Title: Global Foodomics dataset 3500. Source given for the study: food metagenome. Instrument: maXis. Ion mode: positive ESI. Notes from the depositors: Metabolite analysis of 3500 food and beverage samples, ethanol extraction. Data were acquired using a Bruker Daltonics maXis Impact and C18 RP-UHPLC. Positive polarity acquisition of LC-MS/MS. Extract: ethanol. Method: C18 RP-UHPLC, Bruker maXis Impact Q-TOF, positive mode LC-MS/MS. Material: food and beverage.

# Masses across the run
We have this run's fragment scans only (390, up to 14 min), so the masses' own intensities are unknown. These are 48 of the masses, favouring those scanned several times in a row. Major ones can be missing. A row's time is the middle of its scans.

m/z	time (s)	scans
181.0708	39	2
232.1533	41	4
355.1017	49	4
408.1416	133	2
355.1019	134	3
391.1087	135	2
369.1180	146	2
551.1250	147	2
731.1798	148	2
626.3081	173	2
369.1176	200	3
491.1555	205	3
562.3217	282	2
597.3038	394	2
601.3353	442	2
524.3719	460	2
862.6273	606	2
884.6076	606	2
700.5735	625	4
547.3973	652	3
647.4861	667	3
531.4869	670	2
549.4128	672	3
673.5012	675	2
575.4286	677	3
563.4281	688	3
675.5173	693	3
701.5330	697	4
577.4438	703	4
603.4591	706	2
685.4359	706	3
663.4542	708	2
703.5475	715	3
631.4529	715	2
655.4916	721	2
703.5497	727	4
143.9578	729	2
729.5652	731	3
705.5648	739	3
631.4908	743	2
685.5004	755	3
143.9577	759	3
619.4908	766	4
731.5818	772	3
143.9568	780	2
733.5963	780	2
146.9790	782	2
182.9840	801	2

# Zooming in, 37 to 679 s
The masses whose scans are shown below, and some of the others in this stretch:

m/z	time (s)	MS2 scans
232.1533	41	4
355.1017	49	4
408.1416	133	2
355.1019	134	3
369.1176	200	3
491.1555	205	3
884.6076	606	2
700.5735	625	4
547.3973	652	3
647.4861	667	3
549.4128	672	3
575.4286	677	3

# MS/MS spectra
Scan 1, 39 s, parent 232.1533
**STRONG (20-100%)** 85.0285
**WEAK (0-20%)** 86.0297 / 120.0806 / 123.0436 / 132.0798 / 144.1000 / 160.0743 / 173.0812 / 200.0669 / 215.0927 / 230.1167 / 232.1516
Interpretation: [M+H]+ of CAR 4:0, C11H21NO4 (rule-based lipid annotation).
Fragment ions: 85.0285 C4H5O2+; 123.0436 C7H7O2+; 232.1516 C11H22NO4+ precursor

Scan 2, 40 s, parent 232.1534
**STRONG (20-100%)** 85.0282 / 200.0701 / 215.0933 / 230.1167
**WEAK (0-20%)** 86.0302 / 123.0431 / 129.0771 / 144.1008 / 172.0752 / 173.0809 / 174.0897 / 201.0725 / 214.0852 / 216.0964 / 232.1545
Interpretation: Fragments are those of a acylcarnitine. Mass fits CAR 4:0, C11H21NO4, as [M+H]+. The spectrum gives chain length, not branching or attachment site.
Fragment ions: 85.0282 C4H5O2+; 144.1008 C7H14NO2+; 173.0809 C8H13O4+; 232.1545 C11H22NO4+ precursor

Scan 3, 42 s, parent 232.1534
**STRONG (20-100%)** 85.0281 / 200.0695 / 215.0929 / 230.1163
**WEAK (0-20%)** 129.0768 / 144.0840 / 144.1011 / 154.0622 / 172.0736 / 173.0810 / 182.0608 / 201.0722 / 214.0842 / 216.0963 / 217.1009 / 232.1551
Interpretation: Fragments are those of a acylcarnitine. Mass fits CAR 4:0, C11H21NO4, as [M+H]+. The spectrum gives chain length, not branching or attachment site.
Fragment ions: 85.0281 C4H5O2+; 144.1011 C7H14NO2+; 173.0810 C8H13O4+; 232.1551 C11H22NO4+ precursor

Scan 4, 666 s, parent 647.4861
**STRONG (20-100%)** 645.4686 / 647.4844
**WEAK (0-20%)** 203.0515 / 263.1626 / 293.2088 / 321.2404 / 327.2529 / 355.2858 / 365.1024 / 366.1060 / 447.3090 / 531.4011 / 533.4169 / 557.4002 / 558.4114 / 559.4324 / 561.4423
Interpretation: Tentative composition C37H68NaO7+.

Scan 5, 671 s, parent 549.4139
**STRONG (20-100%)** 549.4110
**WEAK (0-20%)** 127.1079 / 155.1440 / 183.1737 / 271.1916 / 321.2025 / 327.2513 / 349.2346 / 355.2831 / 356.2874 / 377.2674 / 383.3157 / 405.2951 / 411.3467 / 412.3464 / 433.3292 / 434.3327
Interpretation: Tentative composition C31H58NaO6+.
Fragment ions: 183.1737 C12H23O+; 321.2025 C17H30NaO4+; 327.2513 C19H35O4+; 349.2346 C19H34NaO4+; 355.2831 C21H39O4+; 383.3157 C23H43O4+; 405.2951 C23H42NaO4+; 411.3467 C25H47O4+; 433.3292 C25H46NaO4+; 549.4110 C31H58NaO6+ precursor

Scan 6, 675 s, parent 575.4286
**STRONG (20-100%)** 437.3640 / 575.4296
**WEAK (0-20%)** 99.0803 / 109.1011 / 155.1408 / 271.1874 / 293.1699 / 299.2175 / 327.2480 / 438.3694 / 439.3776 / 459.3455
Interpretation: Small ions: 109.1011 C8H13+, 99.0803 C6H11O+.

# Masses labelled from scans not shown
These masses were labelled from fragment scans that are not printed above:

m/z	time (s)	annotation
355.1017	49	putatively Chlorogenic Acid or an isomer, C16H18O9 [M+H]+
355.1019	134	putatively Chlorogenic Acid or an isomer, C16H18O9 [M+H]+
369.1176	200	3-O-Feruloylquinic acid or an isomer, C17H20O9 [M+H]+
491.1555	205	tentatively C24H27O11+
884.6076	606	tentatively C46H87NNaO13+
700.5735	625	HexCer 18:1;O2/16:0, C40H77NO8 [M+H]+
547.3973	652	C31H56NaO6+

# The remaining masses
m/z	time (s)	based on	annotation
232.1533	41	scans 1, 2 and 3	CAR 4:0, C11H21NO4 [M+H]+
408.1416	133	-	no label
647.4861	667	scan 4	tentatively C37H68NaO7+
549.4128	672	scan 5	tentatively C31H58NaO6+
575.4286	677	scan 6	no label